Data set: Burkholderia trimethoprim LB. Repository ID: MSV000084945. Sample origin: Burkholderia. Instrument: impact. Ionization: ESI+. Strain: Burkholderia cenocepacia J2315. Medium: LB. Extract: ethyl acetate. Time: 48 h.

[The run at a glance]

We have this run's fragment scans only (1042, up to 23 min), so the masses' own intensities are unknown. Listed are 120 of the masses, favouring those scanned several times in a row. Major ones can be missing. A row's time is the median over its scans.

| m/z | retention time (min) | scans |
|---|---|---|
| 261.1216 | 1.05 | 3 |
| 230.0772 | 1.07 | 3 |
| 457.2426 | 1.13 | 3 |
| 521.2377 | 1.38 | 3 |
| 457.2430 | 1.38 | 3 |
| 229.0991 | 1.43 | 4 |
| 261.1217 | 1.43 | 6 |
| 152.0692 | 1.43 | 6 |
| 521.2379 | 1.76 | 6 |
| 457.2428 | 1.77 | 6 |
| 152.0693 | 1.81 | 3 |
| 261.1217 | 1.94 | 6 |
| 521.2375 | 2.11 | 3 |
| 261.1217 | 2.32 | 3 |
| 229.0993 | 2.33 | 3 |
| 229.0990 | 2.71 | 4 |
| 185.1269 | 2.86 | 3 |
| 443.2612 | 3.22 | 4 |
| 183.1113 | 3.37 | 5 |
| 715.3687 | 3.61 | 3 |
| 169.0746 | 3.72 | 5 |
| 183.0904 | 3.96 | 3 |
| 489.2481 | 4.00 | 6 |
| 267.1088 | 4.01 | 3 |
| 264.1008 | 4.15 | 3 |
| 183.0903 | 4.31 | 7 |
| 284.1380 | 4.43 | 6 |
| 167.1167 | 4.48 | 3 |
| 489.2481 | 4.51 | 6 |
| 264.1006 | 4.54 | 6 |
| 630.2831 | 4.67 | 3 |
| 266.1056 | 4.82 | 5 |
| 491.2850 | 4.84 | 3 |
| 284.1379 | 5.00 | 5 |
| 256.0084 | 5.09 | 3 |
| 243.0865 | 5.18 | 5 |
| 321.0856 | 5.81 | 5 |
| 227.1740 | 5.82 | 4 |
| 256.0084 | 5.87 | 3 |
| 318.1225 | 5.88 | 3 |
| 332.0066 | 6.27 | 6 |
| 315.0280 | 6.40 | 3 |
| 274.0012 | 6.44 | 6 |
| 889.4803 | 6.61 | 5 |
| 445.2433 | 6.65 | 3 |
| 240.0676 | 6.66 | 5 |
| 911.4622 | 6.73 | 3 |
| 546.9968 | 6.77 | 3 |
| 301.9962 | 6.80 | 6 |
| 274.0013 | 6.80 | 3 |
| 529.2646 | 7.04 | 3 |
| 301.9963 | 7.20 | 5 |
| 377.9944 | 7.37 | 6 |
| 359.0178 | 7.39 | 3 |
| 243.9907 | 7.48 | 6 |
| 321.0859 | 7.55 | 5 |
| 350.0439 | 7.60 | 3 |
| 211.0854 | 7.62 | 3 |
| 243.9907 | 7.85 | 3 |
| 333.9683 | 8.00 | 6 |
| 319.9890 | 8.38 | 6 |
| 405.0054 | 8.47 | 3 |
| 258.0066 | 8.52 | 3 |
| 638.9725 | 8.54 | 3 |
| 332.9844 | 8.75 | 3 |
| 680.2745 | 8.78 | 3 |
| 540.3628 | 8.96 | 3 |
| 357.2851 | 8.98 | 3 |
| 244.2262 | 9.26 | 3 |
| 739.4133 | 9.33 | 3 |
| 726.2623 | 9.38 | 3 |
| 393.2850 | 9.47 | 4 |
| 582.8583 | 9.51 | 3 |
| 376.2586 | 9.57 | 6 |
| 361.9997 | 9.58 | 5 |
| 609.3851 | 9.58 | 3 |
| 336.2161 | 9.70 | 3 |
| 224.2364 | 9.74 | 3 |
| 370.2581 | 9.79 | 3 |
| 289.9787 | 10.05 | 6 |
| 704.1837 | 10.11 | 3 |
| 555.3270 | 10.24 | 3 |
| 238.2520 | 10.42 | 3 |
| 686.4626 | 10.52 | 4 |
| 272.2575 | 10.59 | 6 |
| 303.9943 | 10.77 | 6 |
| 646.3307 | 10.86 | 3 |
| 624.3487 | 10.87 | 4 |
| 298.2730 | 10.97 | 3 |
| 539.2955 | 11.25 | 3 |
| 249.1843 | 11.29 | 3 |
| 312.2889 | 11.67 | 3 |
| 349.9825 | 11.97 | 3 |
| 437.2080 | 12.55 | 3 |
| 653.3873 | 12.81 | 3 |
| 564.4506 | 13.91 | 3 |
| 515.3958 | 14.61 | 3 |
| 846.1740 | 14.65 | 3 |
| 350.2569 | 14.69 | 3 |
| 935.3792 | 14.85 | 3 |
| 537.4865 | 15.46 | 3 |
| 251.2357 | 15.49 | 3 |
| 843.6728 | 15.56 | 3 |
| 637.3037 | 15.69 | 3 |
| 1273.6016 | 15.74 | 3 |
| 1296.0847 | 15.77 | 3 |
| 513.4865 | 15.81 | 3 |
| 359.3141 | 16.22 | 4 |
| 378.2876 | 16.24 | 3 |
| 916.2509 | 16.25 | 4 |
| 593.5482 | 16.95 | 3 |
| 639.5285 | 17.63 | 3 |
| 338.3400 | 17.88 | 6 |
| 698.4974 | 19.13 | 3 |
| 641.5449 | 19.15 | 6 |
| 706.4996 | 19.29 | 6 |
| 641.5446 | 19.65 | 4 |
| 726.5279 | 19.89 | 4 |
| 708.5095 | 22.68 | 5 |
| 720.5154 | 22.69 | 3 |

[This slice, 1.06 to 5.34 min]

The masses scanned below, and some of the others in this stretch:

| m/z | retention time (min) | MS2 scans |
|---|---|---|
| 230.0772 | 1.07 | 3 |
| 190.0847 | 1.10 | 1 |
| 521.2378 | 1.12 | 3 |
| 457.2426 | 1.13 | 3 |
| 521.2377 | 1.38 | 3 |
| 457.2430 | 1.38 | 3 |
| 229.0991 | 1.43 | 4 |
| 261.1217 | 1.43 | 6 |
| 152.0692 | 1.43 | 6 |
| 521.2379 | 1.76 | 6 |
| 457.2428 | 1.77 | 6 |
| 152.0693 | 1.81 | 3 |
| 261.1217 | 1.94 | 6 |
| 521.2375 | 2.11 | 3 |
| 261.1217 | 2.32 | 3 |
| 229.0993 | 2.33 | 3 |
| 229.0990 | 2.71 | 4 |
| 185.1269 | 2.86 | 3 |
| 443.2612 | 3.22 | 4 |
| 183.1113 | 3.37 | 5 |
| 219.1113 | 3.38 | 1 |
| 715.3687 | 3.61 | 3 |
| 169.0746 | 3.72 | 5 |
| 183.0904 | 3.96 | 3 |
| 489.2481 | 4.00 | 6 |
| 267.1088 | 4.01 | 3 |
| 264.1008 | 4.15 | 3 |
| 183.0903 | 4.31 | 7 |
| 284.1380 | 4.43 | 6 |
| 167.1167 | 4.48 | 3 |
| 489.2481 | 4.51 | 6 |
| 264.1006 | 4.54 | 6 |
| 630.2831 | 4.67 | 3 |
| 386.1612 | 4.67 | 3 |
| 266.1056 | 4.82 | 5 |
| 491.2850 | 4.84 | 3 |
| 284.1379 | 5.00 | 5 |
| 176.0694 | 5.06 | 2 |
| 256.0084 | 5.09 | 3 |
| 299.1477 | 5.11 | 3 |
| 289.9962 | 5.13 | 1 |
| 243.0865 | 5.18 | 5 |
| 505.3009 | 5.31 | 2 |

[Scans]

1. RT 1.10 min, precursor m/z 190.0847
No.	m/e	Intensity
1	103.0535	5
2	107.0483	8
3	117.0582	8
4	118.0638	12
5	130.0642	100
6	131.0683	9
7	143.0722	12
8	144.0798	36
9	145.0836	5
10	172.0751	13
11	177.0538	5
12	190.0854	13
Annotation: Level 3: related to the [M+H]+ ion of Indolelactic acid, O=C(O)C(O)Cc1c[nH]c2ccccc12, with -O (-15.9949 Da). Likely C11H11NO2, observed as [M+H]+. Probably one oxygen fewer (a deoxy form); the site is not known. Treat the relationship as a lead only.
Peak assignments:
- 103.0535 C8H7+ (loss of C3H5NO2)
- 118.0638 C8H8N+ (loss of C3H4O2)
- 130.0642 C9H8N+ (loss of C2H4O2)
- 144.0798 C10H10N+ (loss of CH2O2)
- 172.0751 C11H10NO+ (loss of H2O)
- 190.0854 precursor

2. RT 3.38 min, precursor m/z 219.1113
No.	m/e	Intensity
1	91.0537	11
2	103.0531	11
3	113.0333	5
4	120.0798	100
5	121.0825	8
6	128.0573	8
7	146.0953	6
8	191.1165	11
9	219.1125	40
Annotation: C12H15N2O2+; most likely C12H14N2O2 as [M+H]+. No structure assigned. (p = 1.00). Class: Carboxylic acids and derivatives.
Structure candidates for C12H14N2O2 [M+H]+, most likely first:
- Cyclo(L-Phe-Ala), CC1NC(=O)C(Cc2ccccc2)NC1=O, p=0.45
- none of these, p=0.55
Peak assignments:
- 91.0537 C7H7+ (loss of C5H8N2O2)
- 103.0531 C8H7+ (loss of C4H8N2O2)
- 113.0333 C4H5N2O2+ (loss of C8H10)
- 120.0798 C8H10N+ (loss of C4H5NO2)
- 146.0953 C10H12N+ (loss of C2H3NO2)
- 191.1165 C11H15N2O+ (loss of CO)
- 219.1125 precursor

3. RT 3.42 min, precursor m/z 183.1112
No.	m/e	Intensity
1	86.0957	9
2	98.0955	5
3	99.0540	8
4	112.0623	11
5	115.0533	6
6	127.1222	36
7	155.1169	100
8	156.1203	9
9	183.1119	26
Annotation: C9H15N2O2+; most likely C9H14N2O2 as [M+H]+. No structure assigned. (p = 0.78).
Structure candidates for C9H14N2O2 [M+H]+, most likely first:
- Cyclo(dehydroala-Leu), C=C1NC(=O)C(CC(C)C)NC1=O, p=0.25
- Brevibactin B, CC=C1NC(=O)C(C(C)C)NC1=O, p=0.04
- none of these, p=0.71
Peak assignments:
- 86.0957 C5H12N+ (loss of C4H3NO2)
- 98.0955 C6H12N+ (loss of C3H3NO2)
- 99.0540 C4H7N2O+ (loss of C5H8O)
- 127.1222 C7H15N2+ (loss of C2O2)
- 155.1169 C8H15N2O+ (loss of CO)
- 183.1119 precursor

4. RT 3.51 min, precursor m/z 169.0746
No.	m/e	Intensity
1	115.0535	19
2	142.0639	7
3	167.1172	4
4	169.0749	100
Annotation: [M+H]+ of C11H8N2; best candidate, uncertain: Norharman, c1ccc2c(c1)[nH]c1cnccc12. (p = 0.55). Class: Indoles and derivatives.
Structure candidates for C11H8N2 [M+H]+, most likely first:
- Norharman, c1ccc2c(c1)[nH]c1cnccc12, p=0.55
- 5-Carboline, c1ccc2c(c1)[nH]c1ccncc12, p=0.04
- none of these, p=0.41
Peak assignments:
- 115.0535 C9H7+ (loss of C2H2N2)
- 142.0639 C10H8N+ (loss of HCN)
- 169.0749 precursor

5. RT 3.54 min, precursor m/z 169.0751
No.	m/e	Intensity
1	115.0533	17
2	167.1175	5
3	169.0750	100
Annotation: [M+H]+ of C11H8N2; a weak lead is Norharman, c1ccc2c(c1)[nH]c1cnccc12 or something close to it. (p = 0.59).
Structure candidates for C11H8N2 [M+H]+, most likely first:
- Norharman, c1ccc2c(c1)[nH]c1cnccc12, p=0.39
- 5-Carboline, c1ccc2c(c1)[nH]c1ccncc12, p=0.05
- Carboline, c1ccc2c(c1)[nH]c1ncccc12, p=0.04
- none of these, p=0.52
Peak assignments:
- 115.0533 C9H7+ (loss of C2H2N2)
- 169.0750 precursor

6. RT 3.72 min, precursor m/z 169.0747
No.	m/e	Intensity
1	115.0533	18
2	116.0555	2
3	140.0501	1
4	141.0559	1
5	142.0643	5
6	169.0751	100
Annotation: [M+H]+ of C11H8N2; probably 5-Carboline, c1ccc2c(c1)[nH]c1ccncc12 or a near isomer. (p = 0.75). Class: Indoles and derivatives.
Peak assignments:
- 115.0533 C9H7+ (loss of C2H2N2)
- 140.0501 C10H6N+ (loss of CH3N)
- 142.0643 C10H8N+ (loss of HCN)
- 169.0751 precursor

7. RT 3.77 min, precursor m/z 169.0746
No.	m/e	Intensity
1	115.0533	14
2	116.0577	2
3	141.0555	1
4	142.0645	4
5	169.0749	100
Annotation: [M+H]+ of C11H8N2; best candidate, uncertain: Norharman, c1ccc2c(c1)[nH]c1cnccc12. (p = 0.53).
Structure candidates for C11H8N2 [M+H]+, most likely first:
- Norharman, c1ccc2c(c1)[nH]c1cnccc12, p=0.53
- 5-Carboline, c1ccc2c(c1)[nH]c1ccncc12, p=0.04
- none of these, p=0.43
Peak assignments:
- 115.0533 C9H7+ (loss of C2H2N2)
- 142.0645 C10H8N+ (loss of HCN)
- 169.0749 precursor

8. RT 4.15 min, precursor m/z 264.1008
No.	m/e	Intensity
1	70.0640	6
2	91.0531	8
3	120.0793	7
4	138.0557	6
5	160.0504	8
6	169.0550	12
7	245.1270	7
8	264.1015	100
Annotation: Best ion formula, uncertain: C17H14NO2+. A better scan would help confirm this.

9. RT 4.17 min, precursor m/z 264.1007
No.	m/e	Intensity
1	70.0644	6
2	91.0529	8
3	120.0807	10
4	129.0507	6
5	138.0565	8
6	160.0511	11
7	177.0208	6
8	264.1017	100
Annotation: Best ion formula, uncertain: C17H14NO2+. A better scan would help confirm this.

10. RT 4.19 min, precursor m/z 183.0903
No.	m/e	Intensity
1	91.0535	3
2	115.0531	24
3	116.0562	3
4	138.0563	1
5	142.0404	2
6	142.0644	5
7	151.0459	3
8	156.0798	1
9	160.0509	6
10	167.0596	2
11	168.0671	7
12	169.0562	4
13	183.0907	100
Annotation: Likely Harman, Cc1nccc2c1[nH]c1ccccc12 (C12H10N2, [M+H]+). (p = 0.89). Class: Harmala alkaloids.
Structure candidates for C12H10N2 [M+H]+, most likely first:
- Harman, Cc1nccc2c1[nH]c1ccccc12, p=0.89
- none of these, p=0.11
Peak assignments:
- 91.0535 C7H7+ (loss of C5H4N2)
- 115.0531 C9H7+ (loss of C3H4N2)
- 142.0644 C10H8N+ (loss of C2H3N)
- 156.0798 C11H10N+ (loss of HCN)
- 167.0596 C11H7N2+ (loss of CH4)
- 183.0907 precursor

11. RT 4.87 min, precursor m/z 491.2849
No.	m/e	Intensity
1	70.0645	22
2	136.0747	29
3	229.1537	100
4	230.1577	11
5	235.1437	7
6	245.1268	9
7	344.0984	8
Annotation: [M+H]+ of C25H38N4O6; a weak lead is tyrosyl-l-valyl-l-prolyl-l-leucine, CC(C)CC(NC(=O)C1CCCN1C(=O)C(NC(=O)C(N)Cc1ccc(O)cc1)C(C)C)C(=O)O or something close to it. (p = 0.52).
Structure candidates for C25H38N4O6 [M+H]+, most likely first:
- tyrosyl-l-valyl-l-prolyl-l-leucine, CC(C)CC(NC(=O)C1CCCN1C(=O)C(NC(=O)C(N)Cc1ccc(O)cc1)C(C)C)C(=O)O, p=0.39
- CCC(C)C(NC(=O)C1CCCN1C(=O)C(NC(=O)C(N)Cc1ccc(O)cc1)C(C)C)C(=O)O (in silico), p=0.04
- none of these, p=0.57
Peak assignments:
- 70.0645 C4H8N+
- 136.0747 C8H10NO+
- 229.1537 C11H21N2O3+
- 235.1437 C13H19N2O2+
- 245.1268 C14H17N2O2+

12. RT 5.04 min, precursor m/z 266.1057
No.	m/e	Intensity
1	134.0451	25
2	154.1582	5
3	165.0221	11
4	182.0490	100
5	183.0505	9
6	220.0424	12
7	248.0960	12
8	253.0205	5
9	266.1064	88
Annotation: Likely CSc1nc(NCC=C(C)CO)c2[nH]cnc2n1 (C11H15N5OS, [M+H]+). (p = 0.72). Class: Imidazopyrimidines.
Structure candidates for C11H15N5OS [M+H]+, most likely first:
- CSc1nc(NCC=C(C)CO)c2[nH]cnc2n1, p=0.72
- none of these, p=0.28
Peak assignments:
- 134.0451 C5H4N5+ (loss of C6H12OS)
- 165.0221 C6H5N4S+ from *c1nc(SC)nc2nc[nH]c12
- 182.0490 C6H8N5S+ from *Nc1nc(SC)nc2nc[nH]c12
- 248.0960 C11H14N5S+ (loss of H2O)
- 266.1064 precursor

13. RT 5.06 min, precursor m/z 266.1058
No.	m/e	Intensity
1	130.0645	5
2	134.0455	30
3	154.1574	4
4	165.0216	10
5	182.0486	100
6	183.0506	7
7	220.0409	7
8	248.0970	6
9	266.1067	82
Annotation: Likely CSc1nc(NCC=C(C)CO)c2[nH]cnc2n1 (C11H15N5OS, [M+H]+). (p = 0.73). Class: Imidazopyrimidines.
Structure candidates for C11H15N5OS [M+H]+, most likely first:
- CSc1nc(NCC=C(C)CO)c2[nH]cnc2n1, p=0.73
- none of these, p=0.27
Peak assignments:
- 130.0645 C9H8N+ (loss of C2H8N4OS)
- 134.0455 C5H4N5+ (loss of C6H12OS)
- 165.0216 C6H5N4S+ from *c1nc(SC)nc2nc[nH]c12
- 182.0486 C6H8N5S+ from *Nc1nc(SC)nc2nc[nH]c12
- 248.0970 C11H14N5S+ (loss of H2O)
- 266.1067 precursor

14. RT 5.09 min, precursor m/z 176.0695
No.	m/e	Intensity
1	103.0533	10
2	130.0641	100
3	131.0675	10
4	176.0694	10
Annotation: Likely Indole-3-acetic acid, O=C(O)Cc1c[nH]c2ccccc12 (C10H9NO2, [M+H]+). (p = 0.71). Class: Indoles and derivatives.
Structure candidates for C10H9NO2 [M+H]+, most likely first:
- Indole-3-acetic acid, O=C(O)Cc1c[nH]c2ccccc12, p=0.71
- none of these, p=0.29
Peak assignments:
- 103.0533 C8H7+ (loss of C2H3NO2)
- 130.0641 C9H8N+ indolylmethyl (quinolinium)
- 176.0694 precursor

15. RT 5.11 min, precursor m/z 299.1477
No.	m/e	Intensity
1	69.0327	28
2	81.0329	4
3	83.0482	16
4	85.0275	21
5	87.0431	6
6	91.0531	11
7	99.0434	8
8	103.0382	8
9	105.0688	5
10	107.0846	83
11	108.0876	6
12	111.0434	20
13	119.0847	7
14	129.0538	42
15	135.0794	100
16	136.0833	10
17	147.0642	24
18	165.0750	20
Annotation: C15H23O6+; most likely C15H22O6 as [M+H]+. No structure assigned. (p = 0.97).
Structure candidates for C15H22O6 [M+H]+, most likely first:
- Cc1ccc(C2OCC(O)C(C(O)C(O)CO)O2)cc1C, p=0.14
- Cc1ccc(C2OC(CO)C(O)C(C(O)CO)O2)cc1C, p=0.11
- Cc1ccc(C2OCC(O)C(C(O)C(O)CO)O2)c(C)c1, p=0.05
- none of these, p=0.70
Peak assignments:
- 69.0327 C4H5O+
- 81.0329 C5H5O+
- 83.0482 C5H7O+
- 85.0275 C4H5O2+
- 87.0431 C4H7O2+
- 91.0531 C7H7+
- 99.0434 C5H7O2+
- 103.0382 C4H7O3+ (loss of C11H16O3)
- 105.0688 C8H9+ (loss of C7H14O6)
- 107.0846 C8H11+ (loss of C7H12O6)
- 111.0434 C6H7O2+ (loss of C9H16O4)
- 119.0847 C9H11+ (loss of C6H12O6)
- 129.0538 C6H9O3+ (loss of C9H14O3)
- 135.0794 C9H11O+ (loss of C6H12O5)
- 147.0642 C6H11O4+ (loss of C9H12O2)
- 165.0750 C6H13O5+ (loss of C9H10O)

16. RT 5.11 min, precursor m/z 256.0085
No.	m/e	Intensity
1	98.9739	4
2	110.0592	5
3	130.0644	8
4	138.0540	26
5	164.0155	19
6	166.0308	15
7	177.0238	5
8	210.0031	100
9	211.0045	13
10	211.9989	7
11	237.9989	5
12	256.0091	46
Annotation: C10H10NO3S2+; most likely C10H9NO3S2 as [M+H]+. No structure assigned. (p = 0.97).
Structure candidates for C10H9NO3S2 [M+H]+, most likely first:
- 2-[(6-methoxy-1,3-benzothiazol-2-yl)sulfanyl]acetic acid, COc1ccc2nc(SCC(=O)O)sc2c1, p=0.46
- 2-[(5-methoxy-1,3-benzothiazol-2-yl)sulfanyl]acetic acid, COc1ccc2sc(SCC(=O)O)nc2c1, p=0.10
- none of these, p=0.44
Peak assignments:
- 110.0592 C6H8NO+ (loss of C4H2O2S2)
- 130.0644 C9H8N+ (loss of CH2O3S2)
- 138.0540 C7H8NO2+ (loss of C3H2OS2)
- 164.0155 C8H6NOS+ (loss of C2H4O2S)
- 166.0308 C8H8NOS+ (loss of C2H2O2S)
- 210.0031 C9H8NOS2+ (loss of CH2O2)
- 237.9989 C10H8NO2S2+ (loss of H2O)
- 256.0091 precursor

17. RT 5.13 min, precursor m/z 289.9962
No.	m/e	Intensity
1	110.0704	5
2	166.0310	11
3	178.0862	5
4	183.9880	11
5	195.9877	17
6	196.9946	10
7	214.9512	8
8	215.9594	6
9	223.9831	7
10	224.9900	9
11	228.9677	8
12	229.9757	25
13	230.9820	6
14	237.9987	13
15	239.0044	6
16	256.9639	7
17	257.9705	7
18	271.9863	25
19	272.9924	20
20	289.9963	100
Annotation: Likely metal adduct ion. (p = 0.56)

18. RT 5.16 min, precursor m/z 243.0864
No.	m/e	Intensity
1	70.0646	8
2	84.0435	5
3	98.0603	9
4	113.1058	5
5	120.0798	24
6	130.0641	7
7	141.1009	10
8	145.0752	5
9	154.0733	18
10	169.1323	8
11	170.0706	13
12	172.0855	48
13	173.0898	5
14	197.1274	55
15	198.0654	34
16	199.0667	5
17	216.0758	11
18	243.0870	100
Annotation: Best structure, with high confidence: lumichrome, Cc1cc2nc3[nH]c(=O)[nH]c(=O)c3nc2cc1C (C12H10N4O2, [M+H]+).

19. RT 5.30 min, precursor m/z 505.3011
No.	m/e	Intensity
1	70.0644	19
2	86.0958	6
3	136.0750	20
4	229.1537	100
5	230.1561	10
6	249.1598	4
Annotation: [M+H]+ of C26H40N4O6; a weak lead is CCC(C)C(NC(=O)C1CCCN1C(=O)C(NC(=O)C(N)Cc1ccc(O)cc1)C(C)CC)C(=O)O or something close to it. (p = 0.53).
Peak assignments:
- 70.0644 C4H8N+
- 86.0958 C5H12N+
- 136.0750 C8H10NO+
- 229.1537 C11H21N2O3+
- 249.1598 C14H21N2O2+

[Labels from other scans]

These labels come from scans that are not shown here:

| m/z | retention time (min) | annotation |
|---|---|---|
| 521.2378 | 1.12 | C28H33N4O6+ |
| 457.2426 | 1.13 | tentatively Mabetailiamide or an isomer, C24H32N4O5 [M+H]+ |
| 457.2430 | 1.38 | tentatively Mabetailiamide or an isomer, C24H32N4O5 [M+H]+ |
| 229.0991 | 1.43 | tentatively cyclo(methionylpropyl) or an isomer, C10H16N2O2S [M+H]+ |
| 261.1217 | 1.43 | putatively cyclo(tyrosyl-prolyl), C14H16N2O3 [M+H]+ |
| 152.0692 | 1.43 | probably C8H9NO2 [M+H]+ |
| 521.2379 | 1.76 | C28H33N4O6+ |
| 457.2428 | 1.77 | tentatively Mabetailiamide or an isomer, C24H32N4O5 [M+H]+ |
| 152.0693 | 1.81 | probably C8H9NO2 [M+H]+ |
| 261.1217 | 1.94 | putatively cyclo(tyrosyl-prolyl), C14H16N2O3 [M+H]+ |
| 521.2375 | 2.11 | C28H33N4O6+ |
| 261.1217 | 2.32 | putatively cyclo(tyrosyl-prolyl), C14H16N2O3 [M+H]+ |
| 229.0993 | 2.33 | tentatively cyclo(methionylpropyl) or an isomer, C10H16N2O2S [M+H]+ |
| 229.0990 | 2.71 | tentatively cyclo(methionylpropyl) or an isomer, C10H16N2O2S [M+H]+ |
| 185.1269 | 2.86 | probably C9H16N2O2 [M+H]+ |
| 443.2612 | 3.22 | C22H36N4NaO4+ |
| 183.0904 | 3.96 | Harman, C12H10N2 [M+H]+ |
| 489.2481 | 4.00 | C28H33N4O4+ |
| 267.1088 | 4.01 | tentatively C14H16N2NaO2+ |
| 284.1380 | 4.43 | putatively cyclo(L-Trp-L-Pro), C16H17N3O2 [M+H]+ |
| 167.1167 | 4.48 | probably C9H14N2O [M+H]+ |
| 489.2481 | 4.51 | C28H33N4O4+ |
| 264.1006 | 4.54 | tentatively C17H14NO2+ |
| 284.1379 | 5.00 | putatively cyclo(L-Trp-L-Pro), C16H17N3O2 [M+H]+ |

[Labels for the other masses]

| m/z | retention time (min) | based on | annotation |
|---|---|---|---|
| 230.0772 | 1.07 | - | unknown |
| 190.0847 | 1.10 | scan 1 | probably C11H11NO2 [M+H]+ |
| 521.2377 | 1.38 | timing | probably [2M+H]+ of the molecule that gives 261.1217 (putatively cyclo(tyrosyl-prolyl)) |
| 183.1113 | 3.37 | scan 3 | probably C9H14N2O2 [M+H]+ |
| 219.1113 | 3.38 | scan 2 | probably C12H14N2O2 [M+H]+ |
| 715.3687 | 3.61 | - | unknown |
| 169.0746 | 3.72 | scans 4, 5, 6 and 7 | likely 5-Carboline or an isomer, C11H8N2 [M+H]+ |
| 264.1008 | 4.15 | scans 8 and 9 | tentatively C17H14NO2+ |
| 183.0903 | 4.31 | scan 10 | likely Harman, C12H10N2 [M+H]+ |
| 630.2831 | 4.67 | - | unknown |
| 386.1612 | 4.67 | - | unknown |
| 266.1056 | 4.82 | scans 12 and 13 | likely CSc1nc(NCC=C(C)CO)c2[nH]cnc2n1, C11H15N5OS [M+H]+ |
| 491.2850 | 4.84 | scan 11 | tentatively tyrosyl-l-valyl-l-prolyl-l-leucine or an isomer, C25H38N4O6 [M+H]+ |
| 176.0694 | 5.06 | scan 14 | likely Indole-3-acetic acid, C10H9NO2 [M+H]+ |
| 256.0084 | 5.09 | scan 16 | probably C10H9NO3S2 [M+H]+ |
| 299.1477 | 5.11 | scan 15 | probably C15H22O6 [M+H]+ |
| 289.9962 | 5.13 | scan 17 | probably a metal adduct ion |
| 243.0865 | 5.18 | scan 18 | likely lumichrome, C12H10N4O2 [M+H]+ |
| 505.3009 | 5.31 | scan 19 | tentatively CCC(C)C(NC(=O)C1CCCN1C(=O)C(NC(=O)C(N)Cc1ccc(O)cc1)C(C)CC)C(=O)O or an isomer, C26H40N4O6 [M+H]+ |

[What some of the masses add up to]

- At 1.43 min, 2 masses probably come from one molecule, putatively cyclo(tyrosyl-prolyl) (C14H16N2O3): 261.1217 [M+H]+ and 521.2377 [2M+H]+.